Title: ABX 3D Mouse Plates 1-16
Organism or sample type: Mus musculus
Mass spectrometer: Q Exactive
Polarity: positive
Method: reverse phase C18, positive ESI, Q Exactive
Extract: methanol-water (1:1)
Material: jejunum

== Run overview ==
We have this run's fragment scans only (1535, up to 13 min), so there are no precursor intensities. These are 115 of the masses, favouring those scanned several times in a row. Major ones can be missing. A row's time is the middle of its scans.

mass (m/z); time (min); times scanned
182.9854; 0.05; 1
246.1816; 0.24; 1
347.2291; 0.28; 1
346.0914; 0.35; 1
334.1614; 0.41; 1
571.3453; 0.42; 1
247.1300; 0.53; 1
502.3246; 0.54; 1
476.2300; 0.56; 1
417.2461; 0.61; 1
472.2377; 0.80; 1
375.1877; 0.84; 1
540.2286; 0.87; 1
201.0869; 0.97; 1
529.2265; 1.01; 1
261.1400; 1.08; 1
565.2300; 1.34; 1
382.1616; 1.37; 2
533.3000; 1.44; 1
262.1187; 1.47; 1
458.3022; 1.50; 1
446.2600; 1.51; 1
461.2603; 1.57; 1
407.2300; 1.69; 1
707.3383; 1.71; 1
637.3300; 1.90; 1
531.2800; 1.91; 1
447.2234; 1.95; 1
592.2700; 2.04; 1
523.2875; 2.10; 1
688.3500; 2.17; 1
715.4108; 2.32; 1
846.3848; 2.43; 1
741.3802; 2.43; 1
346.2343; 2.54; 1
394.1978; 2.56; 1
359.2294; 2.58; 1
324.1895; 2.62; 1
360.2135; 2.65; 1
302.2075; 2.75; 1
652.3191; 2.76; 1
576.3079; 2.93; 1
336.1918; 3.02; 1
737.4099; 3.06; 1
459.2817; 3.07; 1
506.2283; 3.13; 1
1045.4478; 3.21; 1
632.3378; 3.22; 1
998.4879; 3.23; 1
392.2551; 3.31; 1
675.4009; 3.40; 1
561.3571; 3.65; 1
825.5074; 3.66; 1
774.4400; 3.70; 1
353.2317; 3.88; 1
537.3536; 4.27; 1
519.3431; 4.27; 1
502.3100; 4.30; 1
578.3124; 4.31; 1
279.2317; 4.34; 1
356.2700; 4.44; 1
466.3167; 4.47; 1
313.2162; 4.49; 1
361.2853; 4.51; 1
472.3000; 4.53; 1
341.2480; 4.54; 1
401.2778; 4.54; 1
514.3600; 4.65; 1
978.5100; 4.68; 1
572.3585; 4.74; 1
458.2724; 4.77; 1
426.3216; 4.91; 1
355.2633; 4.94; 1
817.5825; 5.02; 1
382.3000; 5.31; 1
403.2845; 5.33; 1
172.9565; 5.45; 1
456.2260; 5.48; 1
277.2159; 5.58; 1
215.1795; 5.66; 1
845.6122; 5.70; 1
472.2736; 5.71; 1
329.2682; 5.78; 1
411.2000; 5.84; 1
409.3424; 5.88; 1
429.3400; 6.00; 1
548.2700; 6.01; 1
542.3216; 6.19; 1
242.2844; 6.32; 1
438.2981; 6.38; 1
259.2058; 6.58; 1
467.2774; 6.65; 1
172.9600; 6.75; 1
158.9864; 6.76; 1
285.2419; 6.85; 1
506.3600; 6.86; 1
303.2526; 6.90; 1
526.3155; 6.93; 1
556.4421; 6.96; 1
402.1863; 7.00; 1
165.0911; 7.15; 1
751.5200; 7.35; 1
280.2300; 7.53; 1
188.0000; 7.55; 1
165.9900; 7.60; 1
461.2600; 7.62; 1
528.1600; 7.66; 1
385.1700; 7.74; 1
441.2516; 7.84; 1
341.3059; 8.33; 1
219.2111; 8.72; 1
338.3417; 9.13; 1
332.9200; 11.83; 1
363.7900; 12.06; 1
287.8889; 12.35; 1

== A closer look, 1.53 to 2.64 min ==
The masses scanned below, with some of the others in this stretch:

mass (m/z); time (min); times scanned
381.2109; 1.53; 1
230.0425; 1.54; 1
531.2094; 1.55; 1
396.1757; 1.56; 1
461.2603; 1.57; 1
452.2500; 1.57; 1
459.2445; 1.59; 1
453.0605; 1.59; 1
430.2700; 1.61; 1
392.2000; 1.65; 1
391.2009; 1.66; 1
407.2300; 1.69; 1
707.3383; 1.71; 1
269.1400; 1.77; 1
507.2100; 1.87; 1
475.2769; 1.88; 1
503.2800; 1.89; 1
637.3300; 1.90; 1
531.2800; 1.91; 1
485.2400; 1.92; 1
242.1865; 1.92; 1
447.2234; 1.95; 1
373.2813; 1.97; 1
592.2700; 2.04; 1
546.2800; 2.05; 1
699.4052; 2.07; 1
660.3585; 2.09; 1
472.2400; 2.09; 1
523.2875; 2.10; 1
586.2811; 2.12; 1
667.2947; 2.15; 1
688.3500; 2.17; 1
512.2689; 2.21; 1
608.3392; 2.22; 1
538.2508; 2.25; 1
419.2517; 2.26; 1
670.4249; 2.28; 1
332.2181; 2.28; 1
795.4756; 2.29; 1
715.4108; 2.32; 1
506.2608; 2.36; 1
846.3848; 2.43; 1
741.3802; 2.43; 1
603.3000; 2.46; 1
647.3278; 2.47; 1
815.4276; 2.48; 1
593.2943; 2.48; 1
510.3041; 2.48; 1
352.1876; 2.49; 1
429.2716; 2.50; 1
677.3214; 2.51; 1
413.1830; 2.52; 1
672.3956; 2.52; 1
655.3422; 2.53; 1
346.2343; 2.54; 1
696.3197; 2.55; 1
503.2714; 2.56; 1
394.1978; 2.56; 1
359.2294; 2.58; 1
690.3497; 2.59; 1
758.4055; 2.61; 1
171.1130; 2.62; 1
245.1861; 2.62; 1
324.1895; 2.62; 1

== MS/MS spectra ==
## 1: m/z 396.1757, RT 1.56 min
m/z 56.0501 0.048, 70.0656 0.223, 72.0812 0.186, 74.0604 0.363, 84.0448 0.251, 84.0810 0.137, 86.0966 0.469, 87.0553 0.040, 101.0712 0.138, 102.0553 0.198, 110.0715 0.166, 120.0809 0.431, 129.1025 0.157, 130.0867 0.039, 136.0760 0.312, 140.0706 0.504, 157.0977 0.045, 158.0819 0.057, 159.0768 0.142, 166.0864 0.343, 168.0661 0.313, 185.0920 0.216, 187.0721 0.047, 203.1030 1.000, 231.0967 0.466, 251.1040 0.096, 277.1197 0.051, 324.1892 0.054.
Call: Tentatively Thr-Glu-Phe, CC(O)C(N)C(=O)NC(CCC(=O)O)C(=O)NC(Cc1ccccc1)C(=O)O or a related isomer (C18H25N3O7, [M+H]+). (p = 0.68).
Assigned peaks: m/z 56.0501 C3H6N+; m/z 70.0656 C4H8N+; m/z 72.0812 C4H10N+; m/z 74.0604 C3H8NO+; m/z 84.0448 C4H6NO+; m/z 84.0810 C5H10N+; m/z 86.0966 C5H12N+; m/z 101.0712 C4H9N2O+; m/z 102.0553 C4H8NO2+; m/z 110.0715 C5H8N3+; m/z 120.0809 C8H10N+; m/z 129.1025 C6H13N2O+; m/z 136.0760 C8H10NO+; m/z 140.0706 C7H10NO2+; m/z 157.0977 C7H13N2O2+; m/z 158.0819 C7H12NO3+; m/z 159.0768 C6H11N2O3+; m/z 166.0864 C9H12NO2+; m/z 168.0661 C8H10NO3+; m/z 185.0920 C8H13N2O3+; m/z 187.0721 C7H11N2O4+; m/z 203.1030 C8H15N2O4+ (loss of C10H11NO3); m/z 251.1040 C12H15N2O4+ (loss of C6H11NO3); m/z 277.1197 C14H17N2O4+ (loss of C4H9NO3)

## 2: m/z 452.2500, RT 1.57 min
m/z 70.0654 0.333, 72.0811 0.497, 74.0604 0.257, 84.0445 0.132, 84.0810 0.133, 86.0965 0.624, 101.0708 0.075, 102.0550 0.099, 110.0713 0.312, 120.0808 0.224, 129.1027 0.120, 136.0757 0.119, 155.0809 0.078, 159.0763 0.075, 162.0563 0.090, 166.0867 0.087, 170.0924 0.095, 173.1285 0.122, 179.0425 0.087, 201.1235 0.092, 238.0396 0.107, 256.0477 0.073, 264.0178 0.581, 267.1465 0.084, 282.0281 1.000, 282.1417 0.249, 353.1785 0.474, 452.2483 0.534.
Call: Small ions: 173.1285 C8H17N2O2+, 170.0924 C7H12N3O2+, 166.0867 C9H12NO2+, 159.0763 C6H11N2O3+, 136.0757 C8H10NO+, 129.1027 C6H13N2O+, 120.0808 C8H10N+, 110.0713 C5H8N3+, 102.0550 C4H8NO2+, 101.0708 C4H9N2O+, 86.0965 C5H12N+, 84.0810 C5H10N+, 84.0445 C4H6NO+, 74.0604 C3H8NO+, 72.0811 C4H10N+, 70.0654 C4H8N+.

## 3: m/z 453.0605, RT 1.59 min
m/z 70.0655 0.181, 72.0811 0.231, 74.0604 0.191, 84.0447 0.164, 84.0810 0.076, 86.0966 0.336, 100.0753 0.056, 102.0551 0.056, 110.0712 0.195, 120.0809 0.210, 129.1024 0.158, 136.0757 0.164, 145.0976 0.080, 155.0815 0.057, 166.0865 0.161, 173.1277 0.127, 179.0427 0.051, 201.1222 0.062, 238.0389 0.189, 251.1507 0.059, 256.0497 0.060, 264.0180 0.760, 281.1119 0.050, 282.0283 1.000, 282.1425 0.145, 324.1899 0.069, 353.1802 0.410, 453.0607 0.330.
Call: Small ions: 155.0815 C7H11N2O2+, 145.0976 C6H13N2O2+, 136.0757 C8H10NO+, 129.1024 C6H13N2O+, 120.0809 C8H10N+, 110.0712 C5H8N3+, 102.0551 C4H8NO2+, 86.0966 C5H12N+, 84.0810 C5H10N+, 84.0447 C4H6NO+, 74.0604 C3H8NO+, 72.0811 C4H10N+, 70.0655 C4H8N+.

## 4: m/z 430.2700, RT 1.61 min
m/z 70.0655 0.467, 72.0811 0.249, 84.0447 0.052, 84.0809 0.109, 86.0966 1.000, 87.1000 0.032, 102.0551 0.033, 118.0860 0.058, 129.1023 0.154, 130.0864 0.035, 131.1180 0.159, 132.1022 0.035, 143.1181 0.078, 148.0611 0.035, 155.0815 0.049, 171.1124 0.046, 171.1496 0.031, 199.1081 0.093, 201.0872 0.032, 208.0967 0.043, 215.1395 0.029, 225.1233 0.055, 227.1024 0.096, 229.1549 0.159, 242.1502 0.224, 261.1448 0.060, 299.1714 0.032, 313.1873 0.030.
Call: Candidate ion formulas, none certain: C24H36N3O4+, score 0.63. The first would be C24H35N3O4 as [M+H]+. If C24H36N3O4+: fragment formulas: 242.1502 C11H20N3O3+, 229.1549 C11H21N2O3+, 227.1024 C10H15N2O4+, 225.1233 C11H17N2O3+, 208.0967 C11H14NO3+, 199.1081 C9H15N2O3+, 171.1124 C8H15N2O2+, 155.0815 C7H11N2O2+, 143.1181 C7H15N2O+, 131.1180 C6H15N2O+, 129.1023 C6H13N2O+, 118.0860 C5H12NO2+, 86.0966 C5H12N+, 84.0809 C5H10N+, 84.0447 C4H6NO+, 72.0811 C4H10N+, 70.0655 C4H8N+.

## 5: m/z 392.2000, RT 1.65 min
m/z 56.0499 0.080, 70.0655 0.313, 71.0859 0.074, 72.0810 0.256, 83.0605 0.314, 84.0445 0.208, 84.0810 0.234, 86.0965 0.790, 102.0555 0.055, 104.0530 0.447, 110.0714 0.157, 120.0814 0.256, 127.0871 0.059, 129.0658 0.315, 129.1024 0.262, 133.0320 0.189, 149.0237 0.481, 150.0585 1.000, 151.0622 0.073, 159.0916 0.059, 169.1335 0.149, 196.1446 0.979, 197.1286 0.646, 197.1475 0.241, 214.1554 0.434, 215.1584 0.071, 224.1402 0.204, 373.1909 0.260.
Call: Candidate ion formulas, none certain: C20H30N3O3S+, score 0.74. The first would be C20H29N3O3S as [M+H]+. If C20H30N3O3S+: assigned product ions: 224.1402 C11H18N3O2+, 214.1554 C10H20N3O2+, 197.1286 C10H17N2O2+, 196.1446 C10H18N3O+, 169.1335 C9H17N2O+, 159.0916 C10H11N2+, 150.0585 C5H12NO2S+, 149.0237 C8H5O3+, 133.0320 C5H9O2S+, 129.1024 C6H13N2O+, 129.0658 C5H9N2O2+, 127.0871 C6H11N2O+, 120.0814 C8H10N+, 110.0714 C5H8N3+, 104.0530 C4H10NS+, 102.0555 C4H8NO2+, 86.0965 C5H12N+, 84.0810 C5H10N+, 84.0445 C4H6NO+, 83.0605 C4H7N2+, 72.0810 C4H10N+, 71.0859 C5H11+, 70.0655 C4H8N+, 56.0499 C3H6N+.

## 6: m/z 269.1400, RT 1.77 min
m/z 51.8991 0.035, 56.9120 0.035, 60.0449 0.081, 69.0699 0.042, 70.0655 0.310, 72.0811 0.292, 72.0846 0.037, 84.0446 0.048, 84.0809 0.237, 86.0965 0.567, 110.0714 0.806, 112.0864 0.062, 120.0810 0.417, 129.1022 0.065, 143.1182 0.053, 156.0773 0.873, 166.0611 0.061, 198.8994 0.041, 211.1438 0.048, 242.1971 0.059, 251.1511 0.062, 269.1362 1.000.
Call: Small ions: 143.1182 C7H15N2O+, 129.1022 C6H13N2O+, 120.0810 C8H10N+, 110.0714 C5H8N3+, 86.0965 C5H12N+, 84.0809 C5H10N+, 84.0446 C4H6NO+, 72.0811 C4H10N+, 70.0655 C4H8N+, 60.0449 C2H6NO+.

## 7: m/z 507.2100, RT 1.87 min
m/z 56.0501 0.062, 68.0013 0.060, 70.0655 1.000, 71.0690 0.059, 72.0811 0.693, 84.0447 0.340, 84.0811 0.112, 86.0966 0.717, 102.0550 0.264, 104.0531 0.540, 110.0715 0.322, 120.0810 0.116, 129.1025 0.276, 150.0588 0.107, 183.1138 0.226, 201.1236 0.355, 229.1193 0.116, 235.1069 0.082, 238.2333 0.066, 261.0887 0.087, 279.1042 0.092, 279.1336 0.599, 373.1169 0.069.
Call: Small ions: 129.1025 C6H13N2O+, 120.0810 C8H10N+, 110.0715 C5H8N3+, 102.0550 C4H8NO2+, 86.0966 C5H12N+, 84.0811 C5H10N+, 84.0447 C4H6NO+, 72.0811 C4H10N+, 70.0655 C4H8N+, 56.0501 C3H6N+.

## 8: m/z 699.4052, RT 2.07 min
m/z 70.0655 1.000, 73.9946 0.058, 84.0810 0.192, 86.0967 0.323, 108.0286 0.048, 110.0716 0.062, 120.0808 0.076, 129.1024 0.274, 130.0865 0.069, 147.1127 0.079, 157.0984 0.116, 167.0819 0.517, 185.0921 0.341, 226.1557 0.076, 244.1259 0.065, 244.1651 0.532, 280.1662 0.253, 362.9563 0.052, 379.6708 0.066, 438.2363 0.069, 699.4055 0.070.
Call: Ion formula probably C31H55N8O10+. (p = 0.72).
Assigned peaks: m/z 70.0655 C4H8N+; m/z 84.0810 C5H10N+; m/z 86.0967 C5H12N+; m/z 108.0286 C2H6NO4+; m/z 110.0716 C5H8N3+; m/z 120.0808 C8H10N+; m/z 129.1024 C6H13N2O+; m/z 130.0865 C6H12NO2+; m/z 147.1127 C6H15N2O2+; m/z 157.0984 C7H13N2O2+; m/z 167.0819 C8H11N2O2+; m/z 185.0921 C8H13N2O3+; m/z 226.1557 C11H20N3O2+; m/z 244.1259 C5H18N5O6+; m/z 244.1651 C11H22N3O3+; m/z 280.1662 C14H22N3O3+; m/z 438.2363 C20H32N5O6+; m/z 699.4055 C31H55N8O10+ precursor

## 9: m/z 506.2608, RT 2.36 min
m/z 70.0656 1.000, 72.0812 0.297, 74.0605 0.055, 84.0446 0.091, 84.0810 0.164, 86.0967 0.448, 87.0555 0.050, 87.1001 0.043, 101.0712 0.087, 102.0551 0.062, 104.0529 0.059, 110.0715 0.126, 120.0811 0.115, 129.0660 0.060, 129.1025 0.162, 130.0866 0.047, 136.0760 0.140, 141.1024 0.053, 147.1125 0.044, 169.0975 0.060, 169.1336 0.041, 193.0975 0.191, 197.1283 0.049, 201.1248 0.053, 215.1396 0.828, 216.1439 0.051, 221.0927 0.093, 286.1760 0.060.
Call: Ion formula probably C22H37N5NaO7+. Another ion of the same compound would help confirm this. (p = 0.81).
Assigned peaks: m/z 70.0656 C4H8N+; m/z 72.0812 C4H10N+; m/z 74.0605 C3H8NO+; m/z 84.0446 C4H6NO+; m/z 84.0810 C5H10N+; m/z 86.0967 C5H12N+; m/z 87.0555 C3H7N2O+; m/z 101.0712 C4H9N2O+; m/z 102.0551 C4H8NO2+; m/z 110.0715 C5H8N3+; m/z 120.0811 C8H10N+; m/z 129.0660 C5H9N2O2+; m/z 129.1025 C6H13N2O+; m/z 130.0866 C6H12NO2+; m/z 136.0760 C8H10NO+; m/z 141.1024 C7H13N2O+; m/z 147.1125 C6H15N2O2+; m/z 169.0975 C8H13N2O2+; m/z 169.1336 C9H17N2O+; m/z 193.0975 C10H13N2O2+; m/z 197.1283 C10H17N2O2+; m/z 201.1248 C12H18NaO+; m/z 215.1396 C10H19N2O3+; m/z 221.0927 C11H13N2O3+; m/z 286.1760 C13H24N3O4+

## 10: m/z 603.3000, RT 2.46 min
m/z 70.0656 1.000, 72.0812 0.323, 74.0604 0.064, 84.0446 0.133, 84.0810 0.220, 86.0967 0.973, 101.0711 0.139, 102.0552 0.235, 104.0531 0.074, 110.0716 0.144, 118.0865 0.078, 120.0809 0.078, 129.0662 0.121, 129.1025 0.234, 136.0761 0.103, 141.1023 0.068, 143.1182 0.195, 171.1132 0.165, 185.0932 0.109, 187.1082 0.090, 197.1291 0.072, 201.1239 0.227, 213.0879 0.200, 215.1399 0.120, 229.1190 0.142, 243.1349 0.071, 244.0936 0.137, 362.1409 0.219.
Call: Ion formula probably C25H43N6O11+. This spectrum alone may not be enough to confirm it. (p = 0.59).
Assigned peaks: m/z 70.0656 C4H8N+; m/z 72.0812 C4H10N+; m/z 74.0604 C3H8NO+; m/z 84.0446 C4H6NO+; m/z 84.0810 C5H10N+; m/z 86.0967 C5H12N+; m/z 101.0711 C4H9N2O+; m/z 102.0552 C4H8NO2+; m/z 110.0716 C5H8N3+; m/z 118.0865 C5H12NO2+; m/z 120.0809 C8H10N+; m/z 129.0662 C5H9N2O2+; m/z 129.1025 C6H13N2O+; m/z 136.0761 C8H10NO+; m/z 141.1023 C7H13N2O+; m/z 143.1182 C7H15N2O+; m/z 171.1132 C8H15N2O2+; m/z 185.0932 C8H13N2O3+; m/z 187.1082 C8H15N2O3+; m/z 197.1291 C10H17N2O2+; m/z 201.1239 C9H17N2O3+; m/z 215.1399 C10H19N2O3+; m/z 244.0936 C9H14N3O5+; m/z 362.1409 C10H24N3O11+

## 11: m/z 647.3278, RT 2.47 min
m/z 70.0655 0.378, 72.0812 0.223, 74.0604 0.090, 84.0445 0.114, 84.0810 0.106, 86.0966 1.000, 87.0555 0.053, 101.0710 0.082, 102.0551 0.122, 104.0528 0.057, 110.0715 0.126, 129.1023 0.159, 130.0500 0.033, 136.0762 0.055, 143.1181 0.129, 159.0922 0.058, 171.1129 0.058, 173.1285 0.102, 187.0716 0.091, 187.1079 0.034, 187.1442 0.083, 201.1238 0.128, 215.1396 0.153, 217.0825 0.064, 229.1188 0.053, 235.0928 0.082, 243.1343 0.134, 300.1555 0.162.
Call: Small ions: 173.1285 C8H17N2O2+, 171.1129 C8H15N2O2+, 159.0922 C10H11N2+, 143.1181 C7H15N2O+, 136.0762 C8H10NO+, 129.1023 C6H13N2O+, 110.0715 C5H8N3+, 102.0551 C4H8NO2+, 101.0710 C4H9N2O+, 87.0555 C3H7N2O+, 86.0966 C5H12N+, 84.0810 C5H10N+, 84.0445 C4H6NO+, 74.0604 C3H8NO+, 72.0812 C4H10N+, 70.0655 C4H8N+.

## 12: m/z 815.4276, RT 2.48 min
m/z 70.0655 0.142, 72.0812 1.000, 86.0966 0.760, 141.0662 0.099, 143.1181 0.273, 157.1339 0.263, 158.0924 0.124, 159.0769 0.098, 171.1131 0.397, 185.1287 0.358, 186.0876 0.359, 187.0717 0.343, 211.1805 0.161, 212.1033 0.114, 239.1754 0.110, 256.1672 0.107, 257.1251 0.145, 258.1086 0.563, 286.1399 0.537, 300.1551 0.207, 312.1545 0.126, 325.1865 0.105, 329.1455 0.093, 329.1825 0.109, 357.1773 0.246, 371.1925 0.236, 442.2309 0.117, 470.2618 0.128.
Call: Small ions: 171.1131 C8H15N2O2+, 159.0769 C6H11N2O3+, 158.0924 C6H12N3O2+, 157.1339 C8H17N2O+, 143.1181 C7H15N2O+, 141.0662 C6H9N2O2+, 86.0966 C5H12N+, 72.0812 C4H10N+, 70.0655 C4H8N+.

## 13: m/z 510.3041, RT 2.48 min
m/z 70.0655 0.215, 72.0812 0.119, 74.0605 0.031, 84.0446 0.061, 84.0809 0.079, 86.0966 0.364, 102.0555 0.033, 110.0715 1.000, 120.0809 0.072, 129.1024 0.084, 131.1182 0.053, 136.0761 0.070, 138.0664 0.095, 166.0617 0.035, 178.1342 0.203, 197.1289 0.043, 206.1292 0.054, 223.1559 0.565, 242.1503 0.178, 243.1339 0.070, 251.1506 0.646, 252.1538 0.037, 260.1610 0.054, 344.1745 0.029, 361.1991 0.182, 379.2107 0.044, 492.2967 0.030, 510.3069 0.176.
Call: C23H40N7O6+; most likely C23H39N7O6 as [M+H]+. No structure assigned. (p = 0.76).
Assigned peaks: m/z 70.0655 C4H8N+; m/z 72.0812 C4H10N+; m/z 84.0446 C4H6NO+; m/z 84.0809 C5H10N+; m/z 86.0966 C5H12N+; m/z 110.0715 C5H8N3+; m/z 120.0809 C8H10N+; m/z 129.1024 C6H13N2O+; m/z 131.1182 C6H15N2O+; m/z 136.0761 C8H10NO+; m/z 138.0664 C6H8N3O+; m/z 178.1342 C10H16N3+; m/z 197.1289 C10H17N2O2+; m/z 206.1292 C11H16N3O+; m/z 223.1559 C11H19N4O+; m/z 242.1503 C11H20N3O3+; m/z 243.1339 C11H19N2O4+; m/z 251.1506 C12H19N4O2+; m/z 260.1610 C11H22N3O4+; m/z 361.1991 C17H25N6O3+ (loss of C6H15NO3); m/z 510.3069 C23H40N7O6+ precursor

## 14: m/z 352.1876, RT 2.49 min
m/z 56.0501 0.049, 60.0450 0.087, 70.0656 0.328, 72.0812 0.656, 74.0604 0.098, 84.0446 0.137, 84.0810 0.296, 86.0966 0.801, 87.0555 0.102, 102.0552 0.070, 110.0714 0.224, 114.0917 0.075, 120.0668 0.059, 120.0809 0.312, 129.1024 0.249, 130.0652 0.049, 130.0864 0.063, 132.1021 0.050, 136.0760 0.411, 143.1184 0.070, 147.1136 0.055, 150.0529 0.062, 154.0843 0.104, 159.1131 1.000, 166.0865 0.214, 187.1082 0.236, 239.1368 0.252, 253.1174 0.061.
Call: Tentatively Val-Ser-Phe, CC(C)C(N)C(=O)NC(CO)C(=O)NC(Cc1ccccc1)C(=O)O or a related isomer (C17H25N3O5, [M+H]+). (p = 0.68).
Assigned peaks: m/z 56.0501 C3H6N+; m/z 60.0450 C2H6NO+; m/z 70.0656 C4H8N+; m/z 72.0812 C4H10N+; m/z 74.0604 C3H8NO+; m/z 84.0446 C4H6NO+; m/z 84.0810 C5H10N+; m/z 86.0966 C5H12N+; m/z 87.0555 C3H7N2O+; m/z 102.0552 C4H8NO2+; m/z 110.0714 C5H8N3+; m/z 114.0917 C6H12NO+; m/z 120.0809 C8H10N+; m/z 129.1024 C6H13N2O+; m/z 130.0652 C9H8N+; m/z 130.0864 C6H12NO2+; m/z 132.1021 C6H14NO2+; m/z 136.0760 C8H10NO+; m/z 143.1184 C7H15N2O+; m/z 147.1136 C6H15N2O2+; m/z 159.1131 C7H15N2O2+ (loss of C10H11NO3); m/z 166.0865 C9H12NO2+ (loss of C8H14N2O3); m/z 187.1082 C8H15N2O3+ (loss of C9H11NO2)

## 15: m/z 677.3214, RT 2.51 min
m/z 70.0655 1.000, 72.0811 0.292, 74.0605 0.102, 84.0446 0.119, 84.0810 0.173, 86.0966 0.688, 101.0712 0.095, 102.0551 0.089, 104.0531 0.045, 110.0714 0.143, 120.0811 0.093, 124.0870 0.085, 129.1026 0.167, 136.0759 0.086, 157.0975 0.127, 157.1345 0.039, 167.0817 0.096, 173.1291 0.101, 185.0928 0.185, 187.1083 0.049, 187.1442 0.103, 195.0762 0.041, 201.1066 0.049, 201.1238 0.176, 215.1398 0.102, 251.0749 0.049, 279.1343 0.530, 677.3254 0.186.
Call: Ion formula probably C28H46N8NaO10+. Another ion of the same compound would help confirm this. (p = 0.64).
Assigned peaks: m/z 70.0655 C4H8N+; m/z 72.0811 C4H10N+; m/z 74.0605 C3H8NO+; m/z 84.0446 C4H6NO+; m/z 84.0810 C5H10N+; m/z 86.0966 C5H12N+; m/z 101.0712 C4H9N2O+; m/z 102.0551 C4H8NO2+; m/z 110.0714 C5H8N3+; m/z 120.0811 C8H10N+; m/z 124.0870 C6H10N3+; m/z 129.1026 C6H13N2O+; m/z 136.0759 C8H10NO+; m/z 157.0975 C7H13N2O2+; m/z 167.0817 C8H11N2O2+; m/z 173.1291 C8H17N2O2+; m/z 185.0928 C8H13N2O3+; m/z 187.1083 C8H15N2O3+; m/z 187.1442 C9H19N2O2+; m/z 195.0762 C9H11N2O3+; m/z 201.1238 C9H17N2O3+; m/z 215.1398 C10H19N2O3+; m/z 677.3254 C28H46N8NaO10+ precursor

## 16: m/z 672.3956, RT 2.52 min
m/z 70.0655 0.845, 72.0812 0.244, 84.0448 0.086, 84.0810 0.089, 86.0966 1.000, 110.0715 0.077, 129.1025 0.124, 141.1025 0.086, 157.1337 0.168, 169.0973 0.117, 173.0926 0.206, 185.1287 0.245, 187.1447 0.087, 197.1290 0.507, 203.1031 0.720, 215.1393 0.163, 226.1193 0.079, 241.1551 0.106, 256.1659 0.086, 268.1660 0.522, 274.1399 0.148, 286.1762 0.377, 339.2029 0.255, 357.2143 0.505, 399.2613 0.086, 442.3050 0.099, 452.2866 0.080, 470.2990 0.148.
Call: Small ions: 173.0926 C7H13N2O3+, 169.0973 C8H13N2O2+, 157.1337 C8H17N2O+, 141.1025 C7H13N2O+, 129.1025 C6H13N2O+, 110.0715 C5H8N3+, 86.0966 C5H12N+, 84.0810 C5H10N+, 84.0448 C4H6NO+, 72.0812 C4H10N+, 70.0655 C4H8N+.

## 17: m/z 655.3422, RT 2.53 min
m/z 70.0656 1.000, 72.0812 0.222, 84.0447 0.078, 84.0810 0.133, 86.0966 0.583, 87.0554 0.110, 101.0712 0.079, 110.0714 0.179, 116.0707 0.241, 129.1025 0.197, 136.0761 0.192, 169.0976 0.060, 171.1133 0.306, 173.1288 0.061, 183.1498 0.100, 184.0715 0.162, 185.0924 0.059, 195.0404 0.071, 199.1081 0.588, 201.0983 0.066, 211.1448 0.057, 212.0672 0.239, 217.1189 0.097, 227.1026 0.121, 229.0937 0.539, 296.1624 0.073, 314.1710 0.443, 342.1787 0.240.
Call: Ion formula probably C28H47N8O10+. (p = 0.75). Class: Polypeptides.
Assigned peaks: m/z 70.0656 C4H8N+; m/z 72.0812 C4H10N+; m/z 84.0447 C4H6NO+; m/z 84.0810 C5H10N+; m/z 86.0966 C5H12N+; m/z 87.0554 C3H7N2O+; m/z 101.0712 C4H9N2O+; m/z 110.0714 C5H8N3+; m/z 116.0707 C5H10NO2+; m/z 129.1025 C6H13N2O+; m/z 136.0761 C8H10NO+; m/z 169.0976 C8H13N2O2+; m/z 171.1133 C8H15N2O2+; m/z 173.1288 C8H17N2O2+; m/z 183.1498 C10H19N2O+; m/z 184.0715 C7H10N3O3+; m/z 185.0924 C8H13N2O3+; m/z 195.0404 C8H7N2O4+; m/z 199.1081 C9H15N2O3+; m/z 201.0983 C7H13N4O3+; m/z 211.1448 C11H19N2O2+; m/z 217.1189 C9H17N2O4+; m/z 227.1026 C10H15N2O4+; m/z 229.0937 C8H13N4O4+; m/z 296.1624 C15H18N7+; m/z 314.1710 C14H24N3O5+

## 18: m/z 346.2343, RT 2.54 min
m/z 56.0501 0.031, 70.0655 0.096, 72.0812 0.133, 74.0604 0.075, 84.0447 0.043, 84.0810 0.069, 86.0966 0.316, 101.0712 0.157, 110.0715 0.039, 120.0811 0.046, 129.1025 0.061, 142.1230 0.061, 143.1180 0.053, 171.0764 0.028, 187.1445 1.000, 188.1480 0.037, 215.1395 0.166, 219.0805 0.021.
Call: C16H32N3O5+; most likely C16H31N3O5 as [M+H]+. No structure assigned. (p = 0.97).
Assigned peaks: m/z 70.0655 C4H8N+; m/z 72.0812 C4H10N+; m/z 74.0604 C3H8NO+; m/z 84.0447 C4H6NO+; m/z 84.0810 C5H10N+; m/z 86.0966 C5H12N+; m/z 101.0712 C4H9N2O+; m/z 120.0811 C8H10N+; m/z 129.1025 C6H13N2O+; m/z 142.1230 C8H16NO+; m/z 143.1180 C7H15N2O+; m/z 187.1445 C9H19N2O2+ (loss of C7H13NO3); m/z 215.1395 C10H19N2O3+ (loss of C6H13NO2)
Chance of each structure for C16H31N3O5 [M+H]+: Thr-Ile-Ile, CCC(C)C(NC(=O)C(NC(=O)C(N)C(C)O)C(C)CC)C(=O)O 0.13; Thr-Ile-Leu, CCC(C)C(NC(=O)C(N)C(C)O)C(=O)NC(CC(C)C)C(=O)O 0.07; Thr-Leu-Ile, CCC(C)C(NC(=O)C(CC(C)C)NC(=O)C(N)C(C)O)C(=O)O 0.05; none of these 0.75

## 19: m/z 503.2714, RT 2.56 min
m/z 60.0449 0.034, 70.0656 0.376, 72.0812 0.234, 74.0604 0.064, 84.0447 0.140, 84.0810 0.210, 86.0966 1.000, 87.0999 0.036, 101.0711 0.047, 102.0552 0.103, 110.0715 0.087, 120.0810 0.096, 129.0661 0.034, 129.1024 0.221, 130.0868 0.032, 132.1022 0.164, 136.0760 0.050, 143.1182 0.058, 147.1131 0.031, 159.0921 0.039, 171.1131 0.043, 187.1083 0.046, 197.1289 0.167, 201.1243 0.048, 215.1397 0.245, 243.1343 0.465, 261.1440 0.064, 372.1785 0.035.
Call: C22H39N4O9+; most likely C22H38N4O9 as [M+H]+. No structure assigned. (p = 0.74).
Assigned peaks: m/z 70.0656 C4H8N+; m/z 72.0812 C4H10N+; m/z 74.0604 C3H8NO+; m/z 84.0447 C4H6NO+; m/z 84.0810 C5H10N+; m/z 86.0966 C5H12N+; m/z 101.0711 C4H9N2O+; m/z 102.0552 C4H8NO2+; m/z 110.0715 C5H8N3+; m/z 120.0810 C8H10N+; m/z 129.1024 C6H13N2O+; m/z 132.1022 C6H14NO2+; m/z 136.0760 C8H10NO+; m/z 143.1182 C7H15N2O+; m/z 171.1131 C8H15N2O2+; m/z 187.1083 C8H15N2O3+; m/z 197.1289 C10H17N2O2+; m/z 201.1243 C9H17N2O3+; m/z 215.1397 C10H19N2O3+; m/z 243.1343 C11H19N2O4+; m/z 261.1440 C11H21N2O5+
Chance of each structure for C22H38N4O9 [M+H]+: CC(C)CC(N)C(=O)NC(CCC(=O)O)C(=O)NC(CCC(=O)O)C(=O)NC(CC(C)C)C(=O)O 0.13; none of these 0.87

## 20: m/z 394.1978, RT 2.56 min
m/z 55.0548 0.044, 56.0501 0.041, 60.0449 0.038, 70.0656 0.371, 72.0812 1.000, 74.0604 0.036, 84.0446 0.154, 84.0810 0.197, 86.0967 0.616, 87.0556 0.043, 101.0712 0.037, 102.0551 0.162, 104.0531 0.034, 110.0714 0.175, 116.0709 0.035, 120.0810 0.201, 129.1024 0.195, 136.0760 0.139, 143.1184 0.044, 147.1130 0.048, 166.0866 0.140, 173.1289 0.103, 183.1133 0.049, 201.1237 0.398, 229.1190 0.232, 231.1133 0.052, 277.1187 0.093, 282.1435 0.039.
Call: Tentatively Val-Glu-Phe, CC(C)C(N)C(=O)NC(CCC(=O)O)C(=O)NC(Cc1ccccc1)C(=O)O or a related isomer (C19H27N3O6, [M+H]+). (p = 0.68).
Assigned peaks: m/z 55.0548 C4H7+; m/z 56.0501 C3H6N+; m/z 70.0656 C4H8N+; m/z 72.0812 C4H10N+; m/z 84.0446 C4H6NO+; m/z 84.0810 C5H10N+; m/z 86.0967 C5H12N+; m/z 87.0556 C3H7N2O+; m/z 102.0551 C4H8NO2+; m/z 110.0714 C5H8N3+; m/z 120.0810 C8H10N+; m/z 129.1024 C6H13N2O+; m/z 136.0760 C8H10NO+; m/z 143.1184 C7H15N2O+; m/z 147.1130 C6H15N2O2+; m/z 166.0866 C9H12NO2+; m/z 173.1289 C8H17N2O2+; m/z 183.1133 C9H15N2O2+; m/z 201.1237 C9H17N2O3+ (loss of C10H11NO3); m/z 229.1190 C10H17N2O4+ (loss of C9H11NO2); m/z 231.1133 C13H15N2O2+ (loss of C6H13NO4); m/z 277.1187 C14H17N2O4+ (loss of C5H11NO2)

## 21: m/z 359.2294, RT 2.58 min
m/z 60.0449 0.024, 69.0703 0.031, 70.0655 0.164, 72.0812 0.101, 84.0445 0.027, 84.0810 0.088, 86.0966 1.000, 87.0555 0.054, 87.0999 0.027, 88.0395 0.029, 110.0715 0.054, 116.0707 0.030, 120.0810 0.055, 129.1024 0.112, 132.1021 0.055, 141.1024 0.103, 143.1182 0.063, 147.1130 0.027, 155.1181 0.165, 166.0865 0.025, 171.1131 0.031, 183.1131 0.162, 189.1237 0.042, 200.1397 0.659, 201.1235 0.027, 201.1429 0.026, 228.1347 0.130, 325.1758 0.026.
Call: Tentatively Asn-Leu-Ile, CCC(C)C(NC(=O)C(CC(C)C)NC(=O)C(N)CC(N)=O)C(=O)O or a related isomer (C16H30N4O5, [M+H]+). (p = 0.52). Class: Polypeptides.
Assigned peaks: m/z 70.0655 C4H8N+; m/z 72.0812 C4H10N+; m/z 84.0810 C5H10N+; m/z 86.0966 C5H12N+; m/z 87.0555 C3H7N2O+; m/z 110.0715 C5H8N3+; m/z 120.0810 C8H10N+; m/z 129.1024 C6H13N2O+; m/z 132.1021 C6H14NO2+; m/z 141.1024 C7H13N2O+; m/z 143.1182 C7H15N2O+; m/z 155.1181 C8H15N2O+; m/z 183.1131 C9H15N2O2+ (loss of C7H16N2O3); m/z 189.1237 C8H17N2O3+ (loss of C8H14N2O2); m/z 200.1397 C9H18N3O2+ (loss of C7H13NO3); m/z 228.1347 C10H18N3O3+ (loss of C6H13NO2)

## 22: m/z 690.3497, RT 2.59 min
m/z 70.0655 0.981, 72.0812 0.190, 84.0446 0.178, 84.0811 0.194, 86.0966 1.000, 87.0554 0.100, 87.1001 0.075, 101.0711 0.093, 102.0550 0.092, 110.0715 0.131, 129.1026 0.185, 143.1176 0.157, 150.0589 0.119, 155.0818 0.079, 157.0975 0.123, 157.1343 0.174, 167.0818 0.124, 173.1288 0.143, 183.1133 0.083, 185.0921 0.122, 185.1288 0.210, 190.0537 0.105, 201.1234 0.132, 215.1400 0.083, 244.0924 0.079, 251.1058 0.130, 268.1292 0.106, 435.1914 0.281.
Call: C29H52N7O10S+; most likely C29H51N7O10S as [M+H]+. No structure assigned. (p = 0.89). Class: Polypeptides. This scan alone may not settle the call.
Assigned peaks: m/z 70.0655 C4H8N+; m/z 72.0812 C4H10N+; m/z 84.0446 C4H6NO+; m/z 84.0811 C5H10N+; m/z 86.0966 C5H12N+; m/z 87.0554 C3H7N2O+; m/z 101.0711 C4H9N2O+; m/z 102.0550 C4H8NO2+; m/z 110.0715 C5H8N3+; m/z 129.1026 C6H13N2O+; m/z 143.1176 C7H15N2O+; m/z 150.0589 C5H12NO2S+; m/z 155.0818 C7H11N2O2+; m/z 157.0975 C7H13N2O2+; m/z 157.1343 C8H17N2O+; m/z 167.0818 C8H11N2O2+; m/z 173.1288 C8H17N2O2+; m/z 183.1133 C9H15N2O2+; m/z 185.0921 C8H13N2O3+; m/z 185.1288 C9H17N2O2+; m/z 190.0537 C7H12NO3S+; m/z 201.1234 C9H17N2O3+; m/z 215.1400 C10H19N2O3+; m/z 244.0924 C9H14N3O5+; m/z 251.1058 C9H19N2O4S+; m/z 268.1292 C12H18N3O4+; m/z 435.1914 C17H31N4O7S+

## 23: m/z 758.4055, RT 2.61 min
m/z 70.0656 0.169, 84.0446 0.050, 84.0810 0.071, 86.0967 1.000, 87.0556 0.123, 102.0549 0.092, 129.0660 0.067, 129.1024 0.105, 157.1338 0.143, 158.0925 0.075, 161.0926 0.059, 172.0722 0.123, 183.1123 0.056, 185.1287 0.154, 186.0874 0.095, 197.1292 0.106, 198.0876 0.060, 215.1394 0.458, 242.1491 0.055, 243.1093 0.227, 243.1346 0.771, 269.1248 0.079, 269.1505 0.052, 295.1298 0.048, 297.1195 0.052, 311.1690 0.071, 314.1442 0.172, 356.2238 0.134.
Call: C32H56N9O12+; most likely C32H55N9O12 as [M+H]+. No structure assigned. (p = 0.85).
Assigned peaks: m/z 70.0656 C4H8N+; m/z 84.0446 C4H6NO+; m/z 84.0810 C5H10N+; m/z 86.0967 C5H12N+; m/z 87.0556 C3H7N2O+; m/z 102.0549 C4H8NO2+; m/z 129.0660 C5H9N2O2+; m/z 129.1024 C6H13N2O+; m/z 157.1338 C8H17N2O+; m/z 158.0925 C6H12N3O2+; m/z 161.0926 C6H13N2O3+; m/z 172.0722 C6H10N3O3+; m/z 183.1123 C9H15N2O2+; m/z 185.1287 C9H17N2O2+; m/z 186.0874 C7H12N3O3+; m/z 197.1292 C10H17N2O2+; m/z 198.0876 C8H12N3O3+; m/z 215.1394 C10H19N2O3+; m/z 243.1093 C9H15N4O4+; m/z 243.1346 C11H19N2O4+; m/z 269.1248 C11H17N4O4+; m/z 314.1442 C11H24NO9+; m/z 356.2238 C22H30NO3+

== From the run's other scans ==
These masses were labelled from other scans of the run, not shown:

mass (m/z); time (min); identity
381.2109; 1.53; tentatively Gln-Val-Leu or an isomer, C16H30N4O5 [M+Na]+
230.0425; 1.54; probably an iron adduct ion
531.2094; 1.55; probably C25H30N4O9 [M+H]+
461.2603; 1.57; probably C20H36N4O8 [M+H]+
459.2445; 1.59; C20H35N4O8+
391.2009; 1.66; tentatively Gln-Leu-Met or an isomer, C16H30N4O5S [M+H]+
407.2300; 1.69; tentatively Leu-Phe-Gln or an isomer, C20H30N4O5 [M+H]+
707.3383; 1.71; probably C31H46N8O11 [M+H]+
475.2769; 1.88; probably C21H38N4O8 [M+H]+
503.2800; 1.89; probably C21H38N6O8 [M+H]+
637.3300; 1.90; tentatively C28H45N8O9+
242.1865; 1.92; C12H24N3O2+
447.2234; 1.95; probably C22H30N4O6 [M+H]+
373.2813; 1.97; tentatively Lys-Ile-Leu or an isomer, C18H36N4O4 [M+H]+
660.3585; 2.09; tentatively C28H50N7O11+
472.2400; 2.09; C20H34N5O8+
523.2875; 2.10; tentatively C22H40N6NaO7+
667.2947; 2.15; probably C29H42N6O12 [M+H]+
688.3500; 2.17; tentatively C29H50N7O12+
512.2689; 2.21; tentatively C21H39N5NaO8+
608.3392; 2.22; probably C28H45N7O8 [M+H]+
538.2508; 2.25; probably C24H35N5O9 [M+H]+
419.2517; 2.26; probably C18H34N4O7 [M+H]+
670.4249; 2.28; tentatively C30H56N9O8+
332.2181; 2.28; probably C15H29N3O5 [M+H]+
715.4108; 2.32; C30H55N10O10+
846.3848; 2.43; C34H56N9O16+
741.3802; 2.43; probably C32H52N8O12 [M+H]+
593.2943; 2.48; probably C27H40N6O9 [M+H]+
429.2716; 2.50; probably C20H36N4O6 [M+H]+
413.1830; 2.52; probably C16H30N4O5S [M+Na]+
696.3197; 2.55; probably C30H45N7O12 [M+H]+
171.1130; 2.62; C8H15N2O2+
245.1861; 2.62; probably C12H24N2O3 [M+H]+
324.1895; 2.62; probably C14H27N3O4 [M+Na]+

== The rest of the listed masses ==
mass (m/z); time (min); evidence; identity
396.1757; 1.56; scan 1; tentatively Thr-Glu-Phe or an isomer, C18H25N3O7 [M+H]+
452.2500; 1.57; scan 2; not assigned
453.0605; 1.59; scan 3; not assigned
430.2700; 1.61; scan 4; not assigned
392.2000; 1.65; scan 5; not assigned
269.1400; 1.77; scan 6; not assigned
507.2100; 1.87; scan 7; not assigned
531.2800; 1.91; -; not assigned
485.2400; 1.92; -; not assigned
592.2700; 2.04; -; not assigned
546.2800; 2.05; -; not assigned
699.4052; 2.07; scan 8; tentatively C31H55N8O10+
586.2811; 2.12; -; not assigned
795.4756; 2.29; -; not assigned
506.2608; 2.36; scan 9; tentatively C22H37N5NaO7+
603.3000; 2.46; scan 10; tentatively C25H43N6O11+
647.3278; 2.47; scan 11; not assigned
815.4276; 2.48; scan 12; not assigned
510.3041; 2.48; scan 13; probably C23H39N7O6 [M+H]+
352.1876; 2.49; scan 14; tentatively Val-Ser-Phe or an isomer, C17H25N3O5 [M+H]+
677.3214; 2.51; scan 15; tentatively C28H46N8NaO10+
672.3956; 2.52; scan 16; not assigned
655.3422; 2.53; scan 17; tentatively C28H47N8O10+
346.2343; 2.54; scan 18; probably C16H31N3O5 [M+H]+
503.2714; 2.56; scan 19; probably C22H38N4O9 [M+H]+
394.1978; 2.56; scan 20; tentatively Val-Glu-Phe or an isomer, C19H27N3O6 [M+H]+
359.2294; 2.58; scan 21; tentatively Asn-Leu-Ile or an isomer, C16H30N4O5 [M+H]+
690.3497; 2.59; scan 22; probably C29H51N7O10S [M+H]+
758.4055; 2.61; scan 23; probably C32H55N9O12 [M+H]+